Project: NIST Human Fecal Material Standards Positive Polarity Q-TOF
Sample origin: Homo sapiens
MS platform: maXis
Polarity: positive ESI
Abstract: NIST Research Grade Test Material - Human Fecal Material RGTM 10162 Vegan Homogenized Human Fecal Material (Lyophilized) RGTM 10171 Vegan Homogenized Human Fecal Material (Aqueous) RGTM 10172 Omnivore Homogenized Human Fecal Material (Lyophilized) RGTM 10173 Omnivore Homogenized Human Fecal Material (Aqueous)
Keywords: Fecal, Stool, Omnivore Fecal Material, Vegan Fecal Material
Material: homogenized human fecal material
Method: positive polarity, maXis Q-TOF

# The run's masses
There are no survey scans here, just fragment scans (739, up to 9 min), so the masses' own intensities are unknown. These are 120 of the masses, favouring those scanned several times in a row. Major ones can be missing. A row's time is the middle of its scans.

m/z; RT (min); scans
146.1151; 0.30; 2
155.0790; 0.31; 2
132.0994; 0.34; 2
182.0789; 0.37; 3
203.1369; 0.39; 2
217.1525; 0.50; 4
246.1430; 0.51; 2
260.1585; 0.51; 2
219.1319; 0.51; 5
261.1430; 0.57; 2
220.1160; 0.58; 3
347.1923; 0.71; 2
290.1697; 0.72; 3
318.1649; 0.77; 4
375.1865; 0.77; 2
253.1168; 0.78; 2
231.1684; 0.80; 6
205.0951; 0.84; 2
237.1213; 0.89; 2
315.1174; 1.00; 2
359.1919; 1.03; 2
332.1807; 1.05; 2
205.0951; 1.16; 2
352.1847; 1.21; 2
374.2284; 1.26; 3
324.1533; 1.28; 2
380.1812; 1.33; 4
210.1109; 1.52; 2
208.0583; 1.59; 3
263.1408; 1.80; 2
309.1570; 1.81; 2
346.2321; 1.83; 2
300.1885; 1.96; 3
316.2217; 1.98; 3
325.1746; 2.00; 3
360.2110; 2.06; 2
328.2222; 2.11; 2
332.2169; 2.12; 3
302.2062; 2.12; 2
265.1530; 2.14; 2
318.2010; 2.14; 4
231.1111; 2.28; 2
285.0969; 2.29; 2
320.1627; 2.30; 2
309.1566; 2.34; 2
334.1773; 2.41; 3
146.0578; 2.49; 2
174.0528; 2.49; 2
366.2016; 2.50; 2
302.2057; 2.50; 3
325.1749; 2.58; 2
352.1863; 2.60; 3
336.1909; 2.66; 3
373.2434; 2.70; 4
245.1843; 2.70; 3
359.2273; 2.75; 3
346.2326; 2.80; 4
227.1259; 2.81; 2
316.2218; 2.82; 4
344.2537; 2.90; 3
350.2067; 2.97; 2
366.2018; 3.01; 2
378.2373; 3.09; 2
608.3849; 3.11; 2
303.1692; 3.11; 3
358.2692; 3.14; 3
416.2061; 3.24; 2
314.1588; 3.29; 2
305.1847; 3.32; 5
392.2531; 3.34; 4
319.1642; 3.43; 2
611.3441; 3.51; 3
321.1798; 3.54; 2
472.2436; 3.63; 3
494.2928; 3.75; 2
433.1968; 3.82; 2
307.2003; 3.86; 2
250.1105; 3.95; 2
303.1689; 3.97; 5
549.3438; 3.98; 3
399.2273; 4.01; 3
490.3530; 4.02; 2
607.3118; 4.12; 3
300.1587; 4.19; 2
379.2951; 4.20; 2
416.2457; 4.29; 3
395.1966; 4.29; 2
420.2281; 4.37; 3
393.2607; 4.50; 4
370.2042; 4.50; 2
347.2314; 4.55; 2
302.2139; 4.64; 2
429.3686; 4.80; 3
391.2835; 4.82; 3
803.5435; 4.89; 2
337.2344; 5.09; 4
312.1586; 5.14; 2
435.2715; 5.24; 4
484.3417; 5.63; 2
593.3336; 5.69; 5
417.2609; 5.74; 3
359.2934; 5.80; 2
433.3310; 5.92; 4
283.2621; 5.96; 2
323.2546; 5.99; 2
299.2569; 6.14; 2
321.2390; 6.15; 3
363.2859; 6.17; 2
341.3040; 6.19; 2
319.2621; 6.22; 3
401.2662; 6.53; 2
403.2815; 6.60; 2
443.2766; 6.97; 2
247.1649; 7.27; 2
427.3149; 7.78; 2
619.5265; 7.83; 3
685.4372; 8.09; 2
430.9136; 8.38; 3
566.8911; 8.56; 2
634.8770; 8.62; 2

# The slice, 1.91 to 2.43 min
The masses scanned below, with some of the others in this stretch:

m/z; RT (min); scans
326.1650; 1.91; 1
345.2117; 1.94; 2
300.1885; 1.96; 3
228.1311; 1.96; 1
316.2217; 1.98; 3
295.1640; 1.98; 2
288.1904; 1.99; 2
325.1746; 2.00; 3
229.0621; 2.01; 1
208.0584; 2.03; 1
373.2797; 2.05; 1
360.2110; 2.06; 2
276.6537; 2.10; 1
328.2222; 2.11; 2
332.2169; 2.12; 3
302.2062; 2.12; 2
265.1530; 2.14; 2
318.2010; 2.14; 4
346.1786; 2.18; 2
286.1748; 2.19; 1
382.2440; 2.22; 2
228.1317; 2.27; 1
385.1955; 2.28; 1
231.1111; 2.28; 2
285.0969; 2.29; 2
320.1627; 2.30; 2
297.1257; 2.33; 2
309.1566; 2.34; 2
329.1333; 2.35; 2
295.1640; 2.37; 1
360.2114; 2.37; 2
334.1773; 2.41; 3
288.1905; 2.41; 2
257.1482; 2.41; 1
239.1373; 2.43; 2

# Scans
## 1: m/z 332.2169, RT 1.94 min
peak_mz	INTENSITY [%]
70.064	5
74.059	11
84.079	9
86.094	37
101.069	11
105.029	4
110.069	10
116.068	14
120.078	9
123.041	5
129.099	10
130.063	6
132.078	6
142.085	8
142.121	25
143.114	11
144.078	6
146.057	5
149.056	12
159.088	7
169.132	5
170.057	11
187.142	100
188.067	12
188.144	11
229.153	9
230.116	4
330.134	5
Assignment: Likely formula C15H29N3O5 ([M+H]+, ion C15H30N3O5+). Confidence 0.80.
Peaks:
  70.064: C4H8N+
  74.059: C3H8NO+
  84.079: C5H10N+
  86.094: C5H12N+
  101.069: C4H9N2O+
  130.063: C9H8N+
  132.078: C9H10N+
  142.085: C7H12NO2+
  142.121: C8H16NO+
  144.078: C10H10N+
  169.132: C9H17N2O+
  170.057: C11H8NO+
  187.142: C9H19N2O2+
  229.153: C11H21N2O3+
Ranked candidates for C15H29N3O5 [M+H]+:
  Thr-Ile-Val, CCC(C)C(NC(=O)C(N)C(C)O)C(=O)NC(C(=O)O)C(C)C (0.10)
  Thr-Leu-Val, CC(C)CC(NC(=O)C(N)C(C)O)C(=O)NC(C(=O)O)C(C)C (0.05)
  something else (0.85)

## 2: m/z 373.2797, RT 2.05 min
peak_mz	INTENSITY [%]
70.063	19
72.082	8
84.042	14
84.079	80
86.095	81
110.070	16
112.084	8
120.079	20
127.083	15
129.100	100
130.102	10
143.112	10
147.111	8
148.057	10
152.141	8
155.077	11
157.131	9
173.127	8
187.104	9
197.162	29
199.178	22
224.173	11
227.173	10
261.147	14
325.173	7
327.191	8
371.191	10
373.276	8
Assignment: Likely formula C18H36N4O4 ([M+H]+, ion C18H37N4O4+). Confidence 0.93. Likely class: Polypeptides.
Peaks:
  70.063: C4H8N+
  84.079: C5H10N+
  86.095: C5H12N+
  110.070: C5H8N3+
  129.100: C6H13N2O+
  147.111: C6H15N2O2+
  152.141: C10H18N+
  157.131: C8H17N2O+
  173.127: C8H17N2O2+
  187.104: C8H15N2O3+
  197.162: C11H21N2O+
  199.178: C11H23N2O+
  224.173: C12H22N3O+
  227.173: C12H23N2O2+
  373.276: C18H37N4O4+ precursor
Ranked candidates for C18H36N4O4 [M+H]+:
  Lys-Leu-Leu, CC(C)CC(NC(=O)C(CC(C)C)NC(=O)C(N)CCCCN)C(=O)O (0.08)
  Lys-Leu-Ile, CCC(C)C(NC(=O)C(CC(C)C)NC(=O)C(N)CCCCN)C(=O)O (0.04)
  Lys-Ile-Leu, CCC(C)C(NC(=O)C(N)CCCCN)C(=O)NC(CC(C)C)C(=O)O (0.04)
  Lys-Ile-Ile, CCC(C)C(NC(=O)C(NC(=O)C(N)CCCCN)C(C)CC)C(=O)O (0.04)
  something else (0.80)

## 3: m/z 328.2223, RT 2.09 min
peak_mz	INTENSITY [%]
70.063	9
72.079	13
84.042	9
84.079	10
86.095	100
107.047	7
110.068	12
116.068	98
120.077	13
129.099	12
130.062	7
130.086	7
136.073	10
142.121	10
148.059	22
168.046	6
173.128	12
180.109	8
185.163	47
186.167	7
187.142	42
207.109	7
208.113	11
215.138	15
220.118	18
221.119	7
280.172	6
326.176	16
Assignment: Likely formula C16H29N3O4 ([M+H]+, ion C16H30N3O4+). Confidence 0.99.
Peaks:
  72.079: C4H10N+
  84.079: C5H10N+
  86.095: C5H12N+
  107.047: C7H7O+
  116.068: C5H10NO2+
  136.073: C8H10NO+
  142.121: C8H16NO+
  148.059: C5H10NO4+
  173.128: C8H17N2O2+
  185.163: C10H21N2O+
  187.142: C9H19N2O2+
  215.138: C10H19N2O3+
Ranked candidates for C16H29N3O4 [M+H]+:
  Ile-Val-Pro, CCC(C)C(N)C(=O)NC(C(=O)N1CCCC1C(=O)O)C(C)C (0.07)
  Leu-Val-Pro, CC(C)CC(N)C(=O)NC(C(=O)N1CCCC1C(=O)O)C(C)C (0.06)
  Val-Ile-Pro, CCC(C)C(NC(=O)C(N)C(C)C)C(=O)N1CCCC1C(=O)O (0.04)
  something else (0.83)

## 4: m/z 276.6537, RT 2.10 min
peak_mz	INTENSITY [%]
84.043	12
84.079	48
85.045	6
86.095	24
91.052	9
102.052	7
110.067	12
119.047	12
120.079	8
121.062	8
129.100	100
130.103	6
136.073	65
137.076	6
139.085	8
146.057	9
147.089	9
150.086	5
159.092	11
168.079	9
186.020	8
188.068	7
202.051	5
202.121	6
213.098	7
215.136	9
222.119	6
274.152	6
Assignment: No confident match or formula.

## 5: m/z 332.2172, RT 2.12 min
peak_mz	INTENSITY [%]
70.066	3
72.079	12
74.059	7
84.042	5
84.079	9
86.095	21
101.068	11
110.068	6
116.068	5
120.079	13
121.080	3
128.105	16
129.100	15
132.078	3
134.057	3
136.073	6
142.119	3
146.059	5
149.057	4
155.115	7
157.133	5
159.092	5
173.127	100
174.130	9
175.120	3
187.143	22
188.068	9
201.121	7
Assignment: Likely formula C15H29N3O5 ([M+H]+, ion C15H30N3O5+). Confidence 0.97.
Peaks:
  72.079: C4H10N+
  74.059: C3H8NO+
  84.079: C5H10N+
  86.095: C5H12N+
  116.068: C5H10NO2+
  128.105: C7H14NO+
  129.100: C6H13N2O+
  146.059: C9H8NO+
  149.057: C9H9O2+
  155.115: C8H15N2O+
  157.133: C8H17N2O+
  173.127: C8H17N2O2+
  187.143: C9H19N2O2+
  201.121: C9H17N2O3+
Ranked candidates for C15H29N3O5 [M+H]+:
  Thr-Val-Ile, CCC(C)C(NC(=O)C(NC(=O)C(N)C(C)O)C(C)C)C(=O)O (0.19)
  Thr-Val-Leu, CC(C)CC(NC(=O)C(NC(=O)C(N)C(C)O)C(C)C)C(=O)O (0.17)
  something else (0.64)

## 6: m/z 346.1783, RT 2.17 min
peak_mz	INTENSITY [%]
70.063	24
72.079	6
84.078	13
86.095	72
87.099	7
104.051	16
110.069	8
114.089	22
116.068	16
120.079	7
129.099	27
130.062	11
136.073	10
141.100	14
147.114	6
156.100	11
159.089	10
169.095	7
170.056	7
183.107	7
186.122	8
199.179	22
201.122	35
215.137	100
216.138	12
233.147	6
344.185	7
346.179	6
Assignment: Small ions: 86.095 C5H12N+, 72.079 C4H10N+, 70.063 C4H8N+. Often a marker: 86.095 (leucine or isoleucine immonium), 70.063 (proline immonium); isomers are possible.

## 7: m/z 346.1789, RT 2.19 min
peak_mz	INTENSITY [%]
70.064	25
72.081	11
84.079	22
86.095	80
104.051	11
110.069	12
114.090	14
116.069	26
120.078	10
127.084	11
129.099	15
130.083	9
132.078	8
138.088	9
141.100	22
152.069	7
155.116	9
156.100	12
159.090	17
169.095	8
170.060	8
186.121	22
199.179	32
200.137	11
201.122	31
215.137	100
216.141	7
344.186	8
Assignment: Small ions: 116.069 C5H10NO2+, 86.095 C5H12N+, 84.079 C5H10N+, 72.081 C4H10N+, 70.064 C4H8N+. Often a marker: 86.095 (leucine or isoleucine immonium), 84.079 (lysine or pipecolate immonium), 70.064 (proline immonium); isomers are possible. Candidate ion formulas, none certain: C15H28N3O4S+ 0.17.

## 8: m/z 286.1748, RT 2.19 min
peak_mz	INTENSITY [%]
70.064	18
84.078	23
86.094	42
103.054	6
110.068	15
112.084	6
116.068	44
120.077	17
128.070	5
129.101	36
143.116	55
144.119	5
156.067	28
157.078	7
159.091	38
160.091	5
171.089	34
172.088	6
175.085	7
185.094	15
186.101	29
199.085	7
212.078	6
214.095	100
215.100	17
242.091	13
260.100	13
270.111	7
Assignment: Likely formula C13H23N3O4 ([M+H]+, ion C13H24N3O4+). Confidence 0.91.
Peaks:
  70.064: C4H8N+
  103.054: C8H7+
  116.068: C5H10NO2+
  128.070: C6H10NO2+
  129.101: C6H13N2O+
  143.116: C7H15N2O+
  159.091: C10H11N2+
  171.089: C11H11N2+
  175.085: C10H11N2O+
  186.101: C11H12N3+

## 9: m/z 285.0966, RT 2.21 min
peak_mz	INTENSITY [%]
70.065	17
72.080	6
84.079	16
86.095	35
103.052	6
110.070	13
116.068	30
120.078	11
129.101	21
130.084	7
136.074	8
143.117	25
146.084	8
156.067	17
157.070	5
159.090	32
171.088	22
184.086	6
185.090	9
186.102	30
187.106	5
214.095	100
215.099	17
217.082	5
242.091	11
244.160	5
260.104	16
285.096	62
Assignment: Ion formula probably C14H13N4O3+. Confidence 0.54.
Peaks:
  70.065: C4H8N+
  103.052: C8H7+
  110.070: C5H8N3+
  136.074: C8H10NO+
  159.090: C10H11N2+
  184.086: C11H10N3+
  186.102: C11H12N3+ loss of C3HNO3
  214.095: C12H12N3O+ loss of C2HNO2
  242.091: C13H12N3O2+ loss of HNCO
  285.096: C14H13N4O3+ precursor

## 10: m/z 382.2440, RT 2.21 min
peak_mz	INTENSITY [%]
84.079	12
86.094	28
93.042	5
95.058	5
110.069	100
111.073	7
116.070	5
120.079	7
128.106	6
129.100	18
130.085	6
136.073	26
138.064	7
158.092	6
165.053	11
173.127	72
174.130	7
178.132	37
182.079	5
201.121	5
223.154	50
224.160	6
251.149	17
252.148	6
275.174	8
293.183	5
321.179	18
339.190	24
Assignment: Likely formula C18H31N5O4 ([M+H]+, ion C18H32N5O4+). Confidence 0.99. Likely class: Polypeptides.
Peaks:
  84.079: C5H10N+
  86.094: C5H12N+
  110.069: C5H8N3+
  116.070: C5H10NO2+
  128.106: C7H14NO+
  129.100: C6H13N2O+
  130.085: C6H12NO2+
  138.064: C6H8N3O+
  165.053: C9H9O3+
  173.127: C8H17N2O2+
  178.132: C10H16N3+
  182.079: C9H12NO3+
  201.121: C9H17N2O3+
  223.154: C11H19N4O+
  252.148: C16H18N3+
  275.174: C16H23N2O2+
  293.183: C16H25N2O3+ loss of C2H7N3O
  321.179: C17H25N2O4+ loss of CH7N3
Ranked candidates for C18H31N5O4 [M+H]+:
  CCC(C)C(NC(=O)C(NC(=O)C(N)Cc1cnc[nH]1)C(C)CC)C(=O)O (0.07)
  CCC(C)C(NC(=O)C(N)Cc1cnc[nH]1)C(=O)NC(CC(C)C)C(=O)O (0.03)
  something else (0.90)

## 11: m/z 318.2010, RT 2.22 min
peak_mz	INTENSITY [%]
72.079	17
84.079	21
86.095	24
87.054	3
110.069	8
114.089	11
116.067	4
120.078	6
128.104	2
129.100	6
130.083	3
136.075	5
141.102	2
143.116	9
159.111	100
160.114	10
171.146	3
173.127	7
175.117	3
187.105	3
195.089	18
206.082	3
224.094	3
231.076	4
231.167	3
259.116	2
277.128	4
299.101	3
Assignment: Likely formula C14H27N3O5 ([M+H]+, ion C14H28N3O5+). This scan alone may not settle the call. Confidence 0.88.
Peaks:
  72.079: C4H10N+
  84.079: C5H10N+
  86.095: C5H12N+
  114.089: C6H12NO+
  129.100: C6H13N2O+
  136.075: C8H10NO+
  143.116: C7H15N2O+
  159.111: C7H15N2O2+
  173.127: C8H17N2O2+
Ranked candidates for C14H27N3O5 [M+H]+:
  Ser-Val-Ile, CCC(C)C(NC(=O)C(NC(=O)C(N)CO)C(C)C)C(=O)O (0.06)
  Ser-Ile-Val, CCC(C)C(NC(=O)C(N)CO)C(=O)NC(C(=O)O)C(C)C (0.06)
  Leu-Ser-Val, CC(C)CC(N)C(=O)NC(CO)C(=O)NC(C(=O)O)C(C)C (0.05)
  Ser-Leu-Val, CC(C)CC(NC(=O)C(N)CO)C(=O)NC(C(=O)O)C(C)C (0.04)
  Ser-Val-Leu, CC(C)CC(NC(=O)C(NC(=O)C(N)CO)C(C)C)C(=O)O (0.04)
  something else (0.75)

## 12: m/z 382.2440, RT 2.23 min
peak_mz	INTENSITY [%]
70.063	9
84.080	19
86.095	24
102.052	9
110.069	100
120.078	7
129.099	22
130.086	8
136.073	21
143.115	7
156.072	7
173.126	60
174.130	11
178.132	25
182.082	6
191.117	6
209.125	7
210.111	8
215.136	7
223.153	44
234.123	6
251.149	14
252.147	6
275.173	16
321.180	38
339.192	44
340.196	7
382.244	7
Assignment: Likely formula C18H31N5O4 ([M+H]+, ion C18H32N5O4+). Confidence 0.97. Likely class: Polypeptides.
Peaks:
  70.063: C4H8N+
  84.080: C5H10N+
  86.095: C5H12N+
  110.069: C5H8N3+
  130.086: C6H12NO2+
  143.115: C7H15N2O+
  173.126: C8H17N2O2+
  178.132: C10H16N3+
  191.117: C11H15N2O+
  209.125: C11H17N2O2+
  210.111: C11H16NO3+
  215.136: C10H19N2O3+
  223.153: C11H19N4O+
  252.147: C16H18N3+
  275.173: C16H23N2O2+
  321.180: C17H25N2O4+ loss of CH7N3
  382.244: C18H32N5O4+ precursor
Ranked candidates for C18H31N5O4 [M+H]+:
  CCC(C)C(NC(=O)C(NC(=O)C(N)Cc1cnc[nH]1)C(C)CC)C(=O)O (0.07)
  CCC(C)C(NC(=O)C(N)Cc1cnc[nH]1)C(=O)NC(CC(C)C)C(=O)O (0.03)
  something else (0.90)

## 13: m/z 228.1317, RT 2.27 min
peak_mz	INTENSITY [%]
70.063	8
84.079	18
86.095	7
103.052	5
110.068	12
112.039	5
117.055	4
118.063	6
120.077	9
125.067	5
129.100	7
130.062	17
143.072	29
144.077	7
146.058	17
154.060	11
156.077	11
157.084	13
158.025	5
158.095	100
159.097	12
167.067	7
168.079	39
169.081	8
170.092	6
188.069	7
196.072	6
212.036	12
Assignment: Small ions: 86.095 C5H12N+, 84.079 C5H10N+, 70.063 C4H8N+. Often a marker: 84.079 (lysine or pipecolate immonium); isomers are possible.

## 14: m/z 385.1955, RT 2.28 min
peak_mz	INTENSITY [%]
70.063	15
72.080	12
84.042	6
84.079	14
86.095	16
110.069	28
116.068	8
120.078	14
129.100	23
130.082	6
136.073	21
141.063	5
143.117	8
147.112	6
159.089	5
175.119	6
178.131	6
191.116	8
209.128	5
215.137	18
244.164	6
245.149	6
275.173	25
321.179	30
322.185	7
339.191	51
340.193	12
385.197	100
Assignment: Neutral losses: CH2O2 + H2O to 321.179. Small ions: 116.068 C5H10NO2+, 86.095 C5H12N+, 84.079 C5H10N+, 72.080 C4H10N+, 70.063 C4H8N+. Often a marker: 86.095 (leucine or isoleucine immonium), 84.079 (lysine or pipecolate immonium), 70.063 (proline immonium); isomers are possible.

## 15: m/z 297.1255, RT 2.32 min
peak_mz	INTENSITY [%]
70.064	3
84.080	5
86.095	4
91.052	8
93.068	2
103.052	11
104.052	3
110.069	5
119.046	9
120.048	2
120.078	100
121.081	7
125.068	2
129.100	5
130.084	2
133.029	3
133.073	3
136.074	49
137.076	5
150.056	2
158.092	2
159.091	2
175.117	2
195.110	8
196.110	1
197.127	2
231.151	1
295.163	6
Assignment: Tentatively H-Phe-Met-OH, CSCCC(NC(=O)C(N)Cc1ccccc1)C(=O)O or a related isomer (C14H20N2O3S, [M+H]+). Confidence 0.68. Likely class: Carboxylic acids and derivatives.
Peaks:
  84.080: C5H10N+
  86.095: C5H12N+
  103.052: C8H7+
  129.100: C6H13N2O+
  136.074: C8H10NO+
  195.110: C10H15N2O2+

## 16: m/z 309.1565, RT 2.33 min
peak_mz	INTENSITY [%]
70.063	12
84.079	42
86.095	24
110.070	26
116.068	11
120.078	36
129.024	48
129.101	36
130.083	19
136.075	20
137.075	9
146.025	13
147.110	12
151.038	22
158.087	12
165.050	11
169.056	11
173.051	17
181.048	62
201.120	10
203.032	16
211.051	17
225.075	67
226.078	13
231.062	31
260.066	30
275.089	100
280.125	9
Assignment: Small ions: 147.110 C6H15N2O2+, 86.095 C5H12N+, 84.079 C5H10N+. Often a marker: 86.095 (leucine or isoleucine immonium), 84.079 (lysine or pipecolate immonium); isomers are possible.

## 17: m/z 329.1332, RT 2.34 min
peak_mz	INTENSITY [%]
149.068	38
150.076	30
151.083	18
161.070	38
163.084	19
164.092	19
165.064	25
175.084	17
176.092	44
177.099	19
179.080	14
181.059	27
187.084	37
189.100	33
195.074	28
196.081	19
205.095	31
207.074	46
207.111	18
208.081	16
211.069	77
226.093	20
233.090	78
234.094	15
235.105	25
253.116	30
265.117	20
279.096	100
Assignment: Likely calcium adduct ion: CaC10H27NO8+. Confidence 0.52.

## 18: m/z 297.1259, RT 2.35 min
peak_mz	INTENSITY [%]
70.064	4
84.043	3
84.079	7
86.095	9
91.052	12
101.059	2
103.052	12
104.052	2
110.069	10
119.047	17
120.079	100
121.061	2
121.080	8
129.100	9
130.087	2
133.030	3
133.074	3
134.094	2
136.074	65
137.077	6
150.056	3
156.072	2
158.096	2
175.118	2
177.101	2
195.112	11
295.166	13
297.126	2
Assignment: Tentatively H-Phe-Met-OH, CSCCC(NC(=O)C(N)Cc1ccccc1)C(=O)O or a related isomer (C14H20N2O3S, [M+H]+). Confidence 0.68. Likely class: Carboxylic acids and derivatives.
Peaks:
  70.064: C4H8N+
  84.079: C5H10N+
  86.095: C5H12N+
  91.052: C7H7+
  103.052: C8H7+
  119.047: C8H7O+
  129.100: C6H13N2O+
  136.074: C8H10NO+
  195.112: C10H15N2O2+
  297.126: C14H21N2O3S+ precursor

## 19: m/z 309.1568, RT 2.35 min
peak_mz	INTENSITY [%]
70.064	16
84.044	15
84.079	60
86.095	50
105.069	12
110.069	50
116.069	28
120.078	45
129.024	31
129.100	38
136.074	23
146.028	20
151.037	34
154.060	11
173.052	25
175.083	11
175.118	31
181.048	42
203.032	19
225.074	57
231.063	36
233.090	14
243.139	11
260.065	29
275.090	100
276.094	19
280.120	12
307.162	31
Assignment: Small ions: 116.069 C5H10NO2+, 105.069 C8H9+, 86.095 C5H12N+, 84.079 C5H10N+, 84.044 C4H6NO+, 70.064 C4H8N+. Often a marker: 86.095 (leucine or isoleucine immonium), 84.079 (lysine or pipecolate immonium), 84.044 (glutamate or glutamine fragment); isomers are possible.

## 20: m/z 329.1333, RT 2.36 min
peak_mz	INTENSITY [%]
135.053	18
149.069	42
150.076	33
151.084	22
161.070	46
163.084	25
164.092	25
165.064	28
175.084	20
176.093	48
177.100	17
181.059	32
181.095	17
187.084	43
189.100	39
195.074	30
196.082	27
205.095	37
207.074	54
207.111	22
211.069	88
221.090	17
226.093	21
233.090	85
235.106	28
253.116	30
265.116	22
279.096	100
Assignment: Likely calcium adduct ion: CaC10H27NO8+. Confidence 0.52.

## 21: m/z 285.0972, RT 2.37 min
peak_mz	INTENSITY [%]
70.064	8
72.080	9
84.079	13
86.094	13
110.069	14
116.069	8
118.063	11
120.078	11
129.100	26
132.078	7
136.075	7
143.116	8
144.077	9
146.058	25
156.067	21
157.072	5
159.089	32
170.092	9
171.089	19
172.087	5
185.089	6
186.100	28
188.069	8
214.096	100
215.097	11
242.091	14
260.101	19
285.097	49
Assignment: Ion formula probably C14H13N4O3+. Confidence 0.69.
Peaks:
  70.064: C4H8N+
  110.069: C5H8N3+
  118.063: C8H8N+
  132.078: C9H10N+
  136.075: C8H10NO+
  146.058: C9H8NO+
  159.089: C10H11N2+
  171.089: C11H11N2+
  186.100: C11H12N3+ loss of C3HNO3
  188.069: C11H10NO2+ loss of C3H3N3O
  214.096: C12H12N3O+ loss of C2HNO2
  242.091: C13H12N3O2+ loss of HNCO
  285.097: C14H13N4O3+ precursor

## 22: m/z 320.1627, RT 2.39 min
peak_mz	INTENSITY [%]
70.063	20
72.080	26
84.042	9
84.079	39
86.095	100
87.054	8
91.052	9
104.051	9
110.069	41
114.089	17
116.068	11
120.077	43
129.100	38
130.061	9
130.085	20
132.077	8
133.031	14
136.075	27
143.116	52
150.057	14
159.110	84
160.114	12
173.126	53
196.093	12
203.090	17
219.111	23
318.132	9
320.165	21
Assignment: Likely formula C13H25N3O4S ([M+H]+, ion C13H26N3O4S+). Confidence 0.76.
Peaks:
  72.080: C4H10N+
  84.079: C5H10N+
  86.095: C5H12N+
  87.054: C3H7N2O+
  104.051: C4H10NS+
  110.069: C5H8N3+
  114.089: C6H12NO+
  129.100: C6H13N2O+
  130.085: C6H12NO2+
  133.031: C5H9O2S+
  136.075: C8H10NO+
  143.116: C7H15N2O+
  150.057: C5H12NO2S+
  159.110: C7H15N2O2+
  173.126: C8H17N2O2+
  196.093: C10H14NO3+
  219.111: C12H15N2O2+

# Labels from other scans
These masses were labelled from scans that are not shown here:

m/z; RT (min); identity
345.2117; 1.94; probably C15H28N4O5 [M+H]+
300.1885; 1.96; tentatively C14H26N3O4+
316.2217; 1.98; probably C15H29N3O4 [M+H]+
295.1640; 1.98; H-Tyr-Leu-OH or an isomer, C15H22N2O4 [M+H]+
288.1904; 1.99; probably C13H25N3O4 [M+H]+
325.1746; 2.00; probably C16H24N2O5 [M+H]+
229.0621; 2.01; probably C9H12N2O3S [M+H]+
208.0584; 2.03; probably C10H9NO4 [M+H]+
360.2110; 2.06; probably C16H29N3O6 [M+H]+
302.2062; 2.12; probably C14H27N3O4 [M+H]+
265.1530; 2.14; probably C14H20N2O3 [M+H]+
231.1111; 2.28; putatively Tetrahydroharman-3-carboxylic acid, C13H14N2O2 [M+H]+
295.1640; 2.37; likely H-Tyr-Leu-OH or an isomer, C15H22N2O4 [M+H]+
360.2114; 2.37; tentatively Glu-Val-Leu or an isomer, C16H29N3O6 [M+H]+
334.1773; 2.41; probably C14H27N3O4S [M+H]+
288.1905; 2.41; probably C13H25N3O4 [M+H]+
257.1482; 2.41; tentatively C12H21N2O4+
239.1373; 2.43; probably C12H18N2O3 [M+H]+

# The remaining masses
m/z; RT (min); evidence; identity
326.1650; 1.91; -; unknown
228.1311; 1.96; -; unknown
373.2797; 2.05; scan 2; probably C18H36N4O4 [M+H]+
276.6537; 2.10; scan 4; unknown
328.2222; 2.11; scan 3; probably C16H29N3O4 [M+H]+
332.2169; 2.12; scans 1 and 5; probably C15H29N3O5 [M+H]+
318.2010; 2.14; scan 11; probably C14H27N3O5 [M+H]+
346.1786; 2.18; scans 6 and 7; unknown
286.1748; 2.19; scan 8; probably C13H23N3O4 [M+H]+
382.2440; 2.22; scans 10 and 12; probably C18H31N5O4 [M+H]+
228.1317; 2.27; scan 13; unknown
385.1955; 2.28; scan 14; unknown
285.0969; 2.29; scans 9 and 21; tentatively C14H13N4O3+
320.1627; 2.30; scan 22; probably C13H25N3O4S [M+H]+
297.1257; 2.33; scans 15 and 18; tentatively H-Phe-Met-OH or an isomer, C14H20N2O3S [M+H]+
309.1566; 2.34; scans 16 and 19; unknown
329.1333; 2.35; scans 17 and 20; probably a calcium adduct ion